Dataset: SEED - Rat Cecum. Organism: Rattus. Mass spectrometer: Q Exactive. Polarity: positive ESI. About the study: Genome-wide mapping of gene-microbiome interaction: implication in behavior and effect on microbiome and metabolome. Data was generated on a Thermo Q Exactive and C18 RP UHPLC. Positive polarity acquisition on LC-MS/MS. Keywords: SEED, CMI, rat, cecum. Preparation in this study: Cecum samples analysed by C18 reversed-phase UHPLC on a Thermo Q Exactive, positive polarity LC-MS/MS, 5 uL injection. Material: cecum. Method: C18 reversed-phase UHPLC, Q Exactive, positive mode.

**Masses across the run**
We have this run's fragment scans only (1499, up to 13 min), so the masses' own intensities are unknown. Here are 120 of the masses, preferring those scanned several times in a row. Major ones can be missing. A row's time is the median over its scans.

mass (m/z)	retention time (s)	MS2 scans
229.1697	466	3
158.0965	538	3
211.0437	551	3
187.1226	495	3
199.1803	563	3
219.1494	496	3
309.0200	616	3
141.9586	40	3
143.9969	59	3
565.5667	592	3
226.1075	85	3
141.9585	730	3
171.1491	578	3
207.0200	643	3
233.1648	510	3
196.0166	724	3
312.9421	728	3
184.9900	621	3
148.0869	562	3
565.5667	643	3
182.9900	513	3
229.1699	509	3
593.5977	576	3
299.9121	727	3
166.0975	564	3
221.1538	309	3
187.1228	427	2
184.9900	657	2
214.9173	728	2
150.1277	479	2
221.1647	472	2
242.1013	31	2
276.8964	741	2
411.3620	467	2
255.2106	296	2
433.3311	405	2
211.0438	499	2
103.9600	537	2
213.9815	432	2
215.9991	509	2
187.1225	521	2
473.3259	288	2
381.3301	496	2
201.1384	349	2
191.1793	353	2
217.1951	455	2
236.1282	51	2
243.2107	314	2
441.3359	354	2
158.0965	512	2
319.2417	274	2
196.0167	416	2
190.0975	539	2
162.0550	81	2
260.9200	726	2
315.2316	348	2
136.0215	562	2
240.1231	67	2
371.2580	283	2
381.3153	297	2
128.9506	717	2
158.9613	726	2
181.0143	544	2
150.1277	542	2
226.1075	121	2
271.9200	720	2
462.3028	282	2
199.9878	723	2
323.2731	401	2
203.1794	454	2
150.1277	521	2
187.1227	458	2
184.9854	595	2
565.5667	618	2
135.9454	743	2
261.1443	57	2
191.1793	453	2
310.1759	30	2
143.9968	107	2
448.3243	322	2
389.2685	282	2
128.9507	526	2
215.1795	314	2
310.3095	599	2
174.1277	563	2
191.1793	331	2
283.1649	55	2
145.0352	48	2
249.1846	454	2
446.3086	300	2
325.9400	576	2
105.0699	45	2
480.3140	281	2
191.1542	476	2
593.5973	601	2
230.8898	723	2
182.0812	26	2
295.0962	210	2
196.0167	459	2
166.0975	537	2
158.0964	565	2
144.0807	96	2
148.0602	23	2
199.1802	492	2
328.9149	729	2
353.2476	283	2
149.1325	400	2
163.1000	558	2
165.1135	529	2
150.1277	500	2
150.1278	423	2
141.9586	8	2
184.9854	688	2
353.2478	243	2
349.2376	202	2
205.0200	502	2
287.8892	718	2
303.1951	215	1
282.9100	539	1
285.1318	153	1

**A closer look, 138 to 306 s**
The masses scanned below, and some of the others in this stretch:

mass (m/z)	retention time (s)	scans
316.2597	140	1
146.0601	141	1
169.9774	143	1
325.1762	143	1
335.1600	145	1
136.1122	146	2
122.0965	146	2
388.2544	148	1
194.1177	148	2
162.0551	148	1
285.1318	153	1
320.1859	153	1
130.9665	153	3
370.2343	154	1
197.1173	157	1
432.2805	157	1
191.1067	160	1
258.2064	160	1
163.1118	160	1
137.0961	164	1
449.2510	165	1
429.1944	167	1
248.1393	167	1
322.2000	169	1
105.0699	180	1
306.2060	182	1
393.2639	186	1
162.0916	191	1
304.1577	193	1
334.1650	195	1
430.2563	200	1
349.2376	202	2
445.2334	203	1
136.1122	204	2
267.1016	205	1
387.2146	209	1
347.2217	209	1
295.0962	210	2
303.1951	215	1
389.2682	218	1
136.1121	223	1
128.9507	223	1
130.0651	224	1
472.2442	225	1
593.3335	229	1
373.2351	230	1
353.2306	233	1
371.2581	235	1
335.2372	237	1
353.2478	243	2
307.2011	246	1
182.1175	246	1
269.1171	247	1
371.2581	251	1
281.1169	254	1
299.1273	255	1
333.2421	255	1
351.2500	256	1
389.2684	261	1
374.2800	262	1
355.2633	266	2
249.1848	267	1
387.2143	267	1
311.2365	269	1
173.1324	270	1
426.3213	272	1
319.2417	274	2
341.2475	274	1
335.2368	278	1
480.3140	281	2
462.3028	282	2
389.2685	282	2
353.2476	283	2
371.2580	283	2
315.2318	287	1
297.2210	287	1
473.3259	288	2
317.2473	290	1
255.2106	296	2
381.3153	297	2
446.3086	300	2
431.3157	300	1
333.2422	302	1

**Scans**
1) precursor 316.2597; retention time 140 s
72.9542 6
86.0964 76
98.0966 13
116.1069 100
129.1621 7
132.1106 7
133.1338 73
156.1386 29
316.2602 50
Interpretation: Formula candidates: C16H34N3O3+ 0.64. Top candidate: [M+H]+ of C16H33N3O3. Under C16H34N3O3+: fragments: 156.1386 C9H18NO+, 133.1338 C6H17N2O+, 116.1069 C6H14NO+, 98.0966 C6H12N+, 86.0964 C5H12N+. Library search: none.

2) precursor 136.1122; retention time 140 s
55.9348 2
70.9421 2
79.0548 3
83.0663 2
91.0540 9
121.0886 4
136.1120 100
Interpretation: The ion is C9H14N+.
Annotated peaks: m/z 136.1120 C9H14N+ precursor; m/z 121.0886 C8H11N+•; m/z 91.0540 C7H7+ (C2H7N lost); m/z 79.0548 C6H7+ (C3H7N lost)

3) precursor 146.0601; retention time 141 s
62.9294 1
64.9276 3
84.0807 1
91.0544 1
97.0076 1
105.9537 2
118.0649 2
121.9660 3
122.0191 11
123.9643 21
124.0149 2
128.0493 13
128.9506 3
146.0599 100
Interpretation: The ion is C9H8NO+.

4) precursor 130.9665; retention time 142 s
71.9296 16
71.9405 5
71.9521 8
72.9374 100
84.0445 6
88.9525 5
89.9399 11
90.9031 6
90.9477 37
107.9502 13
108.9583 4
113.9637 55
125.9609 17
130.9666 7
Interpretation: Reads as inorganic or metal-containing ion.

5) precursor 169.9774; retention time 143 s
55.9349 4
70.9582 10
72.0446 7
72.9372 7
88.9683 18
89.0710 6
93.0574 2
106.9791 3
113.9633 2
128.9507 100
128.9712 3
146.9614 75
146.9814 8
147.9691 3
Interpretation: Reads as inorganic or metal-containing ion.

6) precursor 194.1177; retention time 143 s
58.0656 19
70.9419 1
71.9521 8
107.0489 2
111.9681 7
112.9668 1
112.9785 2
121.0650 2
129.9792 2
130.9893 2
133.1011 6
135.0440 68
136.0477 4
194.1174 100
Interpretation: Likely formula C11H16NO2 ([M]+, ion C11H16NO2+).
Candidates for C11H16NO2 [M]+, with the chance of each: (4-carboxyphenyl)methyl-trimethylazanium, C[N+](C)(C)Cc1ccc(C(=O)O)cc1, p=48%; (3-carboxyphenyl)methyl-trimethylazanium, C[N+](C)(C)Cc1cccc(C(=O)O)c1, p=3%; none of these, p=49%
Annotated peaks: m/z 194.1174 C11H16NO2+ precursor; m/z 135.0440 C8H7O2+ (C3H9N lost); m/z 133.1011 C10H13+ (CH3NO2 lost); m/z 58.0656 C3H8N+

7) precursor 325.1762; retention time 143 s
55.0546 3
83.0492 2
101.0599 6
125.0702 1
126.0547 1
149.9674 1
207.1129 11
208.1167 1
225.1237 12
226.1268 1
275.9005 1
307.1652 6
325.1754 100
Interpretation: Tentative composition C16H25N2O5+. A better scan would help confirm this.
Annotated peaks: m/z 325.1754 C16H25N2O5+ precursor; m/z 307.1652 C16H23N2O4+ (H2O lost); m/z 225.1237 C11H17N2O3+; m/z 207.1129 C11H15N2O2+; m/z 126.0547 C6H8NO2+; m/z 125.0702 C6H9N2O+; m/z 101.0599 C5H9O2+; m/z 83.0492 C5H7O+; m/z 55.0546 C4H7+

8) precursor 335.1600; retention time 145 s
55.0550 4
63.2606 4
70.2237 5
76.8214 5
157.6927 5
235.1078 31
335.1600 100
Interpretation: Tentative composition C17H23N2O5+. A better scan would help confirm this.
Candidates for C17H22N2O5 [M+H]+, with the chance of each: tert-butyl 2-(4-nitrobenzoyl)piperidine-1-carboxylate, CC(C)(C)OC(=O)N1CCCCC1C(=O)c1ccc([N+](=O)[O-])cc1, p=15%; none of these, p=85%
Annotated peaks: m/z 335.1600 C17H23N2O5+ precursor; m/z 235.1078 C12H15N2O3+; m/z 55.0550 C4H7+

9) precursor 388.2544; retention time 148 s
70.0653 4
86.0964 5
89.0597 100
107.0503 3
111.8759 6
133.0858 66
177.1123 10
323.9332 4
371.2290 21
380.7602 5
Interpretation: Likely Octaethylene glycol, OCCOCCOCCOCCOCCOCCOCCOCCO (C16H34O9, [M+NH4]+). Class: Organooxygen compounds.
Candidates for C16H34O9 [M+NH4]+, with the chance of each: Octaethylene glycol, OCCOCCOCCOCCOCCOCCOCCOCCO, p=89%; none of these, p=11%
Annotated peaks: m/z 177.1123 C8H17O4+ from *CCOCCOCCOCCO; m/z 133.0858 C6H13O3+ from *CCOCCOCCO; m/z 89.0597 C4H9O2+ from *CCOCCO

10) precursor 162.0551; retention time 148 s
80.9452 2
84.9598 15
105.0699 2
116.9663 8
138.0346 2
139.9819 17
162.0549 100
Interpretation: Reads as magnesium adduct ion (MgC3H12N3OS+).

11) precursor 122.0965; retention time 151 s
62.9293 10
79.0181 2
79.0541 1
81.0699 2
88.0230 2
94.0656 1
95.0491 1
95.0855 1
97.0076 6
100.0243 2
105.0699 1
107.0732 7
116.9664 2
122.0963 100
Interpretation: Tentative composition C8H12N+.

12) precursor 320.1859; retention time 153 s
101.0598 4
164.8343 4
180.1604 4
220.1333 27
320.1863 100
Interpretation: Likely formula C18H25NO4 ([M+H]+, ion C18H26NO4+). A better scan would help confirm this.
Annotated peaks: m/z 320.1863 C18H26NO4+ precursor; m/z 220.1333 C13H18NO2+; m/z 101.0598 C5H9O2+

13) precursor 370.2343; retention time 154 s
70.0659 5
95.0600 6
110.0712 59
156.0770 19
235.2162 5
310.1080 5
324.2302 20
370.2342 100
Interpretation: Tentative composition C18H32N3O5+. Class: Carboxylic acids and derivatives.
Annotated peaks: m/z 370.2342 C18H32N3O5+ precursor; m/z 235.2162 C15H27N2+; m/z 156.0770 C6H10N3O2+; m/z 110.0712 C5H8N3+; m/z 95.0600 C5H7N2+; m/z 70.0659 C4H8N+

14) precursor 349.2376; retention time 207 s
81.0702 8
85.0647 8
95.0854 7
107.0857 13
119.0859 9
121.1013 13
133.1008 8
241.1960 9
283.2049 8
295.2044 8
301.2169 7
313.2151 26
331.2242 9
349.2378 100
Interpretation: Likely formula C21H32O4 ([M+H]+, ion C21H33O4+).
Candidates for C21H32O4 [M+H]+, with the chance of each: Alfadolone, CC12CC(=O)C3C(CCC4CC(O)CCC43C)C1CCC2C(=O)CO, p=34%; CC1(O)CCC2C(CCC3C2C(=O)CC2(C)C(C(=O)CO)CCC32)C1, p=13%; CC(=O)C1(O)CCC2C3CCC4CC(O)CCC4(C)C3C(=O)CC21C, p=12%; CC(=O)C1CCC2C3CCC4CC(O)C(O)CC4(C)C3C(=O)CC12C, p=8%; CC(=O)C1CCC2C1(C)CCC1C23CCC2(O)CC(O)CCC12CO3, p=7%; none of these, p=26%
Annotated peaks: m/z 349.2378 C21H33O4+ precursor; m/z 313.2151 C21H29O2+ (2 H2O lost); m/z 301.2169 C20H29O2+ (CH4O2 lost); m/z 283.2049 C20H27O+; m/z 241.1960 C18H25+; m/z 133.1008 C10H13+; m/z 121.1013 C9H13+; m/z 119.0859 C9H11+; m/z 107.0857 C8H11+; m/z 95.0854 C7H11+; m/z 85.0647 C5H9O+; m/z 81.0702 C6H9+

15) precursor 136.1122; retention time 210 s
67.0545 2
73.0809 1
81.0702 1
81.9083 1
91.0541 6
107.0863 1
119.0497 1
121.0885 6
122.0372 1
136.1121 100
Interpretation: The ion is C9H14N+.
Annotated peaks: m/z 136.1121 C9H14N+ precursor; m/z 121.0885 C8H11N+•; m/z 107.0863 C8H11+ (CH3N lost); m/z 91.0541 C7H7+ (C2H7N lost); m/z 81.0702 C6H9+ (C3H5N lost); m/z 67.0545 C5H7+ (C4H7N lost)

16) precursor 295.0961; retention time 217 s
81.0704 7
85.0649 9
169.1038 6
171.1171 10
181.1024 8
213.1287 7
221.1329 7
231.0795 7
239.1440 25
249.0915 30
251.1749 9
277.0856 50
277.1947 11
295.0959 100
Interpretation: The ion is C18H15O4+.
Candidates for C18H14O4 [M+H]+, with the chance of each: 3,6-diphenylbenzene-1,2,4,5-tetrol, Oc1c(O)c(-c2ccccc2)c(O)c(O)c1-c1ccccc1, p=11%; none of these, p=89%
Annotated peaks: m/z 295.0959 C18H15O4+ precursor; m/z 277.0856 C18H13O3+ (H2O lost); m/z 249.0915 C17H13O2+ (CH2O2 lost); m/z 231.0795 C17H11O+ (CH2O2 + H2O lost); m/z 81.0704 C6H9+

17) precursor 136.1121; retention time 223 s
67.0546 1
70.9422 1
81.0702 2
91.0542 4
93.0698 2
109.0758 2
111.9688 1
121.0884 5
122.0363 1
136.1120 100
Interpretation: The ion is C9H14N+.
Annotated peaks: m/z 136.1120 C9H14N+ precursor; m/z 121.0884 C8H11N+•; m/z 93.0698 C7H9+ (C2H5N lost); m/z 91.0542 C7H7+ (C2H7N lost); m/z 81.0702 C6H9+ (C3H5N lost); m/z 67.0546 C5H7+ (C4H7N lost)

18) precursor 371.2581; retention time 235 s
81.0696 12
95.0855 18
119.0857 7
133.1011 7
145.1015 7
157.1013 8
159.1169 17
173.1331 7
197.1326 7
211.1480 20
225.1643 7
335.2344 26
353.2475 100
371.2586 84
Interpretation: Level 3: related to the [M+H-H2O]+ ion of ChenoDeoxyCholic acid, CC(CCC(=O)O)C1CCC2C3C(O)CC4CC(O)CCC4(C)C3CCC12C, with -H4 (-4.0313 Da). 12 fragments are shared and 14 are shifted. That gives C24H35O3+. Treat the relationship as a lead only.
Annotated peaks: m/z 371.2586 C24H35O3+ precursor; m/z 353.2475 C24H33O2+ (H2O lost); m/z 225.1643 C17H21+; m/z 211.1480 C16H19+; m/z 197.1326 C15H17+; m/z 173.1331 C13H17+; m/z 159.1169 C12H15+; m/z 157.1013 C12H13+; m/z 145.1015 C11H13+; m/z 133.1011 C10H13+; m/z 119.0857 C9H11+; m/z 95.0855 C7H11+; m/z 81.0696 C6H9+

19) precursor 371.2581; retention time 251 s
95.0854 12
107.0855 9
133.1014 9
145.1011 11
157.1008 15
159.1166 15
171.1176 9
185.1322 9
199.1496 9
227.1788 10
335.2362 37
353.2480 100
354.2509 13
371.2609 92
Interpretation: Level 3: related to the [M+H-H2O]+ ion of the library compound, CC(CCC(=O)O)C1CCC2C3CC(=O)C4CC(O)CCC4(C)C3CCC12C, with -H2 (-2.0157 Da). (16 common, 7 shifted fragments) Ion formula C24H35O3+. Treat the relationship as a lead only.
Annotated peaks: m/z 371.2609 C24H35O3+ precursor; m/z 353.2480 C24H33O2+ (H2O lost); m/z 335.2362 C24H31O+ (2 H2O lost); m/z 227.1788 C17H23+; m/z 185.1322 C14H17+; m/z 171.1176 C13H15+; m/z 159.1166 C12H15+; m/z 157.1008 C12H13+; m/z 145.1011 C11H13+; m/z 133.1014 C10H13+; m/z 107.0855 C8H11+; m/z 95.0854 C7H11+

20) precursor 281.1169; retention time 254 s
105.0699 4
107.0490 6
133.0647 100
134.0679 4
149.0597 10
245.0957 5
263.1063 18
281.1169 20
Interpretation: The ion is C18H17O3+. Class: Furanoid lignans.
Annotated peaks: m/z 281.1169 C18H17O3+ precursor; m/z 263.1063 C18H15O2+ (H2O lost); m/z 245.0957 C18H13O+ (2 H2O lost); m/z 149.0597 C9H9O2+; m/z 133.0647 C9H9O+; m/z 107.0490 C7H7O+

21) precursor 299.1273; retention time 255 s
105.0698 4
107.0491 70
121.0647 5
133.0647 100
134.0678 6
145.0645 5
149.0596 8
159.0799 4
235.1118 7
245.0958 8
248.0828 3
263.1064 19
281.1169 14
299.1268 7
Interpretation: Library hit: Enterolactone; C18H18O4; [M+H]+; c1cc(O)cc(CC2C(=O)OCC2Cc2cccc(O)c2)c1. (Furanoid lignans).
Annotated peaks: m/z 299.1268 C18H19O4+ precursor; m/z 281.1169 C18H17O3+ (H2O lost); m/z 263.1064 C18H15O2+ (2 H2O lost); m/z 245.0958 C18H13O+ (3 H2O lost); m/z 235.1118 C17H15O+ (CH2O2 + H2O lost); m/z 159.0799 C11H11O+; m/z 149.0596 C9H9O2+; m/z 145.0645 C10H9O+; m/z 133.0647 C9H9O+; m/z 121.0647 C8H9O+; m/z 107.0491 C7H7O+ from *Cc1cccc(O)c1; m/z 105.0698 C8H9+

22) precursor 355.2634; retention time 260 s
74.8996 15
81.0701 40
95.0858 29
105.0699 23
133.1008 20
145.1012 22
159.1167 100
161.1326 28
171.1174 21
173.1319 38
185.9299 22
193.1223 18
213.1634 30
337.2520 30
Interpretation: The ion is C24H35O2+. Class: Steroids and steroid derivatives.
Annotated peaks: m/z 337.2520 C24H33O+ (H2O lost); m/z 213.1634 C16H21+; m/z 193.1223 C12H17O2+; m/z 173.1319 C13H17+; m/z 171.1174 C13H15+; m/z 161.1326 C12H17+; m/z 159.1167 C12H15+; m/z 145.1012 C11H13+; m/z 133.1008 C10H13+; m/z 105.0699 C8H9+; m/z 95.0858 C7H11+; m/z 81.0701 C6H9+

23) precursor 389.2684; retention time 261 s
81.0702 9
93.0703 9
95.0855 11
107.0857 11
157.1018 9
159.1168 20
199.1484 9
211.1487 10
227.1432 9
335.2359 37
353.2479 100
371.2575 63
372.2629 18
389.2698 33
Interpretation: The ion is C24H37O4+. Class: Steroids and steroid derivatives.
Annotated peaks: m/z 389.2698 C24H37O4+ precursor; m/z 371.2575 C24H35O3+ (H2O lost); m/z 353.2479 C24H33O2+ (2 H2O lost); m/z 335.2359 C24H31O+ (3 H2O lost); m/z 227.1432 C16H19O+; m/z 211.1487 C16H19+; m/z 199.1484 C15H19+; m/z 159.1168 C12H15+; m/z 157.1018 C12H13+; m/z 107.0857 C8H11+; m/z 95.0855 C7H11+; m/z 93.0703 C7H9+; m/z 81.0702 C6H9+

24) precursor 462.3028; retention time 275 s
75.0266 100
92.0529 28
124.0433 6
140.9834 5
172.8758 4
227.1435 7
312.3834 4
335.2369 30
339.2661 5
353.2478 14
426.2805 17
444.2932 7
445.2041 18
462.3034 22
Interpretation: The ion is C27H44NO3S+. Another ion of the same compound would help confirm this.
Annotated peaks: m/z 462.3034 C27H44NO3S+ precursor; m/z 444.2932 C27H42NO2S+ (H2O lost); m/z 353.2478 C24H33O2+; m/z 335.2369 C24H31O+; m/z 227.1435 C16H19O+; m/z 124.0433 C3H10NO2S+; m/z 92.0529 C3H10NS+; m/z 75.0266 C3H7S+

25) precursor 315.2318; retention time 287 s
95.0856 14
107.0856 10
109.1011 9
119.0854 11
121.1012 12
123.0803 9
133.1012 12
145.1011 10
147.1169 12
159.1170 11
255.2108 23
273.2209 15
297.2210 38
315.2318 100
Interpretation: The ion is C21H31O2+. Class: Steroids and steroid derivatives.
Annotated peaks: m/z 315.2318 C21H31O2+ precursor; m/z 297.2210 C21H29O+ (H2O lost); m/z 273.2209 C19H29O+ (C2H2O lost); m/z 255.2108 C19H27+ (C2H4O2 lost); m/z 159.1170 C12H15+; m/z 147.1169 C11H15+; m/z 145.1011 C11H13+; m/z 133.1012 C10H13+; m/z 123.0803 C8H11O+; m/z 121.1012 C9H13+; m/z 119.0854 C9H11+; m/z 109.1011 C8H13+; m/z 107.0856 C8H11+; m/z 95.0856 C7H11+

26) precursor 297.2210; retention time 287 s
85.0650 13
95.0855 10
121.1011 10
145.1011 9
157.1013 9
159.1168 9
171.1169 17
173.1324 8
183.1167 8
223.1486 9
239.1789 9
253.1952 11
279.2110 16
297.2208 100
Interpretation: The ion is C21H29O+. Class: Steroids and steroid derivatives.
Annotated peaks: m/z 297.2208 C21H29O+ precursor; m/z 279.2110 C21H27+ (H2O lost); m/z 253.1952 C19H25+ (C2H4O lost); m/z 239.1789 C18H23+ (C3H6O lost); m/z 223.1486 C17H19+ (C4H10O lost); m/z 183.1167 C14H15+; m/z 173.1324 C13H17+; m/z 171.1169 C13H15+; m/z 159.1168 C12H15+; m/z 157.1013 C12H13+; m/z 145.1011 C11H13+; m/z 121.1011 C9H13+; m/z 95.0855 C7H11+; m/z 85.0650 C5H9O+

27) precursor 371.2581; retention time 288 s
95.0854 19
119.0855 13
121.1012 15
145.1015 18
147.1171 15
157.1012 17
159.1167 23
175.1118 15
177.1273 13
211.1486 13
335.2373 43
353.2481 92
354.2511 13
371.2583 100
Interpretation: The ion is C24H35O3+. Class: Steroids and steroid derivatives.
Annotated peaks: m/z 371.2583 C24H35O3+ precursor; m/z 353.2481 C24H33O2+ (H2O lost); m/z 335.2373 C24H31O+ (2 H2O lost); m/z 211.1486 C16H19+; m/z 177.1273 C12H17O+; m/z 175.1118 C12H15O+; m/z 159.1167 C12H15+; m/z 157.1012 C12H13+; m/z 147.1171 C11H15+; m/z 145.1015 C11H13+; m/z 121.1012 C9H13+; m/z 119.0855 C9H11+; m/z 95.0854 C7H11+

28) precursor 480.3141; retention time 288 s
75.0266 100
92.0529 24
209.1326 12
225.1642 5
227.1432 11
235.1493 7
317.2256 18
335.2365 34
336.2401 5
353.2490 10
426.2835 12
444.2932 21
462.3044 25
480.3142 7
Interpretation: Tentatively CSCCNC(=O)CCC(C)C1CCC2C3C(=O)CC4CC(O)CCC4(C)C3CC(O)C12C or a related isomer (C27H45NO4S, [M+H]+). Class: Steroids and steroid derivatives.
Candidates for C27H45NO4S [M+H]+, with the chance of each: CSCCNC(=O)CCC(C)C1CCC2C3C(=O)CC4CC(O)CCC4(C)C3CC(O)C12C, p=32%; none of these, p=68%
Annotated peaks: m/z 480.3142 C27H46NO4S+ precursor; m/z 462.3044 C27H44NO3S+ (H2O lost); m/z 444.2932 C27H42NO2S+ (2 H2O lost); m/z 426.2835 C27H40NOS+ (3 H2O lost); m/z 335.2365 C24H31O+; m/z 317.2256 C24H29+; m/z 227.1432 C16H19O+; m/z 225.1642 C17H21+; m/z 209.1326 C16H17+; m/z 92.0529 C3H10NS+; m/z 75.0266 C3H7S+

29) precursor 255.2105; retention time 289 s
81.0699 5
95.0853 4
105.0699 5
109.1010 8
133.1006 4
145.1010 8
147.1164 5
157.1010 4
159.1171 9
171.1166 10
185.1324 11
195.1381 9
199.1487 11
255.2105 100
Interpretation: The ion is C19H27+.
Annotated peaks: m/z 255.2105 C19H27+ precursor; m/z 199.1487 C15H19+ (C4H8 lost); m/z 185.1324 C14H17+ (C5H10 lost); m/z 171.1166 C13H15+ (C6H12 lost); m/z 159.1171 C12H15+ (C7H12 lost); m/z 157.1010 C12H13+ (C7H14 lost); m/z 147.1164 C11H15+; m/z 145.1010 C11H13+; m/z 133.1006 C10H13+; m/z 109.1010 C8H13+; m/z 105.0699 C8H9+; m/z 95.0853 C7H11+; m/z 81.0699 C6H9+

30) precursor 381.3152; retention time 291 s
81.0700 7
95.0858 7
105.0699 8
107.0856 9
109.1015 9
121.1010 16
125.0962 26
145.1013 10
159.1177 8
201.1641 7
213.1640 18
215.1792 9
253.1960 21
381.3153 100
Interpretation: The ion is C27H41O+. Class: Steroids and steroid derivatives.
Annotated peaks: m/z 381.3153 C27H41O+ precursor; m/z 253.1960 C19H25+; m/z 215.1792 C16H23+; m/z 213.1640 C16H21+; m/z 201.1641 C15H21+; m/z 159.1177 C12H15+; m/z 145.1013 C11H13+; m/z 125.0962 C8H13O+; m/z 121.1010 C9H13+; m/z 109.1015 C8H13+; m/z 107.0856 C8H11+; m/z 105.0699 C8H9+; m/z 95.0858 C7H11+; m/z 81.0700 C6H9+

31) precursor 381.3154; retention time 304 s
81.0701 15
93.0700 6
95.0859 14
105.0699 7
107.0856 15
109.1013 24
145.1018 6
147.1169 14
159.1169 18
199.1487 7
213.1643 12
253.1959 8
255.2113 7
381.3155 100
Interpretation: The ion is C27H41O+. Class: Steroids and steroid derivatives.
Annotated peaks: m/z 381.3155 C27H41O+ precursor; m/z 255.2113 C19H27+; m/z 253.1959 C19H25+; m/z 213.1643 C16H21+; m/z 199.1487 C15H19+; m/z 159.1169 C12H15+; m/z 147.1169 C11H15+; m/z 145.1018 C11H13+; m/z 109.1013 C8H13+; m/z 107.0856 C8H11+; m/z 105.0699 C8H9+; m/z 95.0859 C7H11+; m/z 93.0700 C7H9+; m/z 81.0701 C6H9+

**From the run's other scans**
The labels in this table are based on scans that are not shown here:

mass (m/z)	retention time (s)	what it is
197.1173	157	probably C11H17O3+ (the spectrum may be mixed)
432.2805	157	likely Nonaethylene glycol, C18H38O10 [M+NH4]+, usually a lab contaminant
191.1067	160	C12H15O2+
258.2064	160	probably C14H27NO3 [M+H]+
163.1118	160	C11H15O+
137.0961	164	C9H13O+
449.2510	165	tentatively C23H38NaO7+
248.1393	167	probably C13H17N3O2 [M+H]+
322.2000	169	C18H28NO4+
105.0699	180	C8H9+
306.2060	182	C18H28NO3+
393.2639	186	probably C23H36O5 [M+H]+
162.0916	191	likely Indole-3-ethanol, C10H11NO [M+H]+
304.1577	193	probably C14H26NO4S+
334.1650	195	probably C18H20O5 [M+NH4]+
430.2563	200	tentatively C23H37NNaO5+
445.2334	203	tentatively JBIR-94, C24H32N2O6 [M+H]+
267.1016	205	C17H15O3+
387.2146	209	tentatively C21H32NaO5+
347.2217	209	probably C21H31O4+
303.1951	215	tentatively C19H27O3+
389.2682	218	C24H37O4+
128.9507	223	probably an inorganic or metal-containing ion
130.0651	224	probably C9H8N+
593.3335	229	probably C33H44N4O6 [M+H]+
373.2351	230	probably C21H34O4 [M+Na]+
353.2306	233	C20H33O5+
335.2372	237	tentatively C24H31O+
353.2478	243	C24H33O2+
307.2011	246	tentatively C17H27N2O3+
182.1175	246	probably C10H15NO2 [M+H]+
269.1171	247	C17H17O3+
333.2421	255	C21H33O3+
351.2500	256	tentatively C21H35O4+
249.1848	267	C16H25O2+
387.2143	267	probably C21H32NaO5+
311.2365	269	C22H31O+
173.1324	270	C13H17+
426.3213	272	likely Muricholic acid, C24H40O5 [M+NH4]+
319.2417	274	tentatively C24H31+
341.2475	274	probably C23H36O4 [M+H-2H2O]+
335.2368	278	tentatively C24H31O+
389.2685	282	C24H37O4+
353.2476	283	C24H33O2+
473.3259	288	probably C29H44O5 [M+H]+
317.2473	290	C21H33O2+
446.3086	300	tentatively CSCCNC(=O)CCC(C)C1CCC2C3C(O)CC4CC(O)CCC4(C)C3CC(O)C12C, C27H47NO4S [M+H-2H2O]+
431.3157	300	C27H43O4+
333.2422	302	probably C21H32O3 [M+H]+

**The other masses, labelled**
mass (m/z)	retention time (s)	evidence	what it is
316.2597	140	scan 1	no label
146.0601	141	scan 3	probably C9H8NO+
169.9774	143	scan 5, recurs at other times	probably an inorganic or metal-containing ion (perhaps background, or a peak's tail)
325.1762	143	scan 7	tentatively C16H25N2O5+
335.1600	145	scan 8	tentatively C17H23N2O5+
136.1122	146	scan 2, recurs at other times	C9H14N+ (perhaps background, or a peak's tail)
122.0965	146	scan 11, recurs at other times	tentatively C8H12N+ (perhaps background, or a peak's tail)
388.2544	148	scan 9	likely Octaethylene glycol, C16H34O9 [M+NH4]+, usually a lab contaminant
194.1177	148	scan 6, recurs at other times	probably C11H16NO2 [M]+ (perhaps background, or a peak's tail)
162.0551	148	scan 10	probably a magnesium adduct ion
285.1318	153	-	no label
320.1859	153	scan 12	probably C18H25NO4 [M+H]+
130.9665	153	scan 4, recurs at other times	probably an inorganic or metal-containing ion (perhaps background, or a peak's tail)
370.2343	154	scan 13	tentatively C18H32N3O5+
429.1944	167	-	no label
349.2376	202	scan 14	probably C21H32O4 [M+H]+
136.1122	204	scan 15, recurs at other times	C9H14N+ (perhaps background, or a peak's tail)
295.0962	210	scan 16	C18H15O4+
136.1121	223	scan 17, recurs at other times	C9H14N+ (perhaps background, or a peak's tail)
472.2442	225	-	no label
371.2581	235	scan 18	C24H35O3+
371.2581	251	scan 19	C24H35O3+
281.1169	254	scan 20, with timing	probably [M+H-H2O]+ of the molecule that gives 299.1273 (putatively Enterolactone)
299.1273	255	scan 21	putatively Enterolactone, C18H18O4 [M+H]+
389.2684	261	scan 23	C24H37O4+
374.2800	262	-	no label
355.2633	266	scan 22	C24H35O2+
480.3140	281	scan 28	tentatively CSCCNC(=O)CCC(C)C1CCC2C3C(=O)CC4CC(O)CCC4(C)C3CC(O)C12C or an isomer, C27H45NO4S [M+H]+
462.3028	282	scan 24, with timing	probably [M+H-H2O]+ of the molecule that gives 480.3140 (C27H45NO4S)
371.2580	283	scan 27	C24H35O3+
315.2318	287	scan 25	C21H31O2+
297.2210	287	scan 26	C21H29O+
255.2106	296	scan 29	C19H27+
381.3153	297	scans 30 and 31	C27H41O+

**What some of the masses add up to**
- At 255 s, 2 masses probably come from one molecule, putatively Enterolactone (C18H18O4): 299.1273 [M+H]+ and 281.1169 [M+H-H2O]+.
- At 281 s, 2 masses probably come from one molecule, tentatively CSCCNC(=O)CCC(C)C1CCC2C3C(=O)CC4CC(O)CCC4(C)C3CC(O)C12C or an isomer (C27H45NO4S): 480.3140 [M+H]+ and 462.3028 [M+H-H2O]+.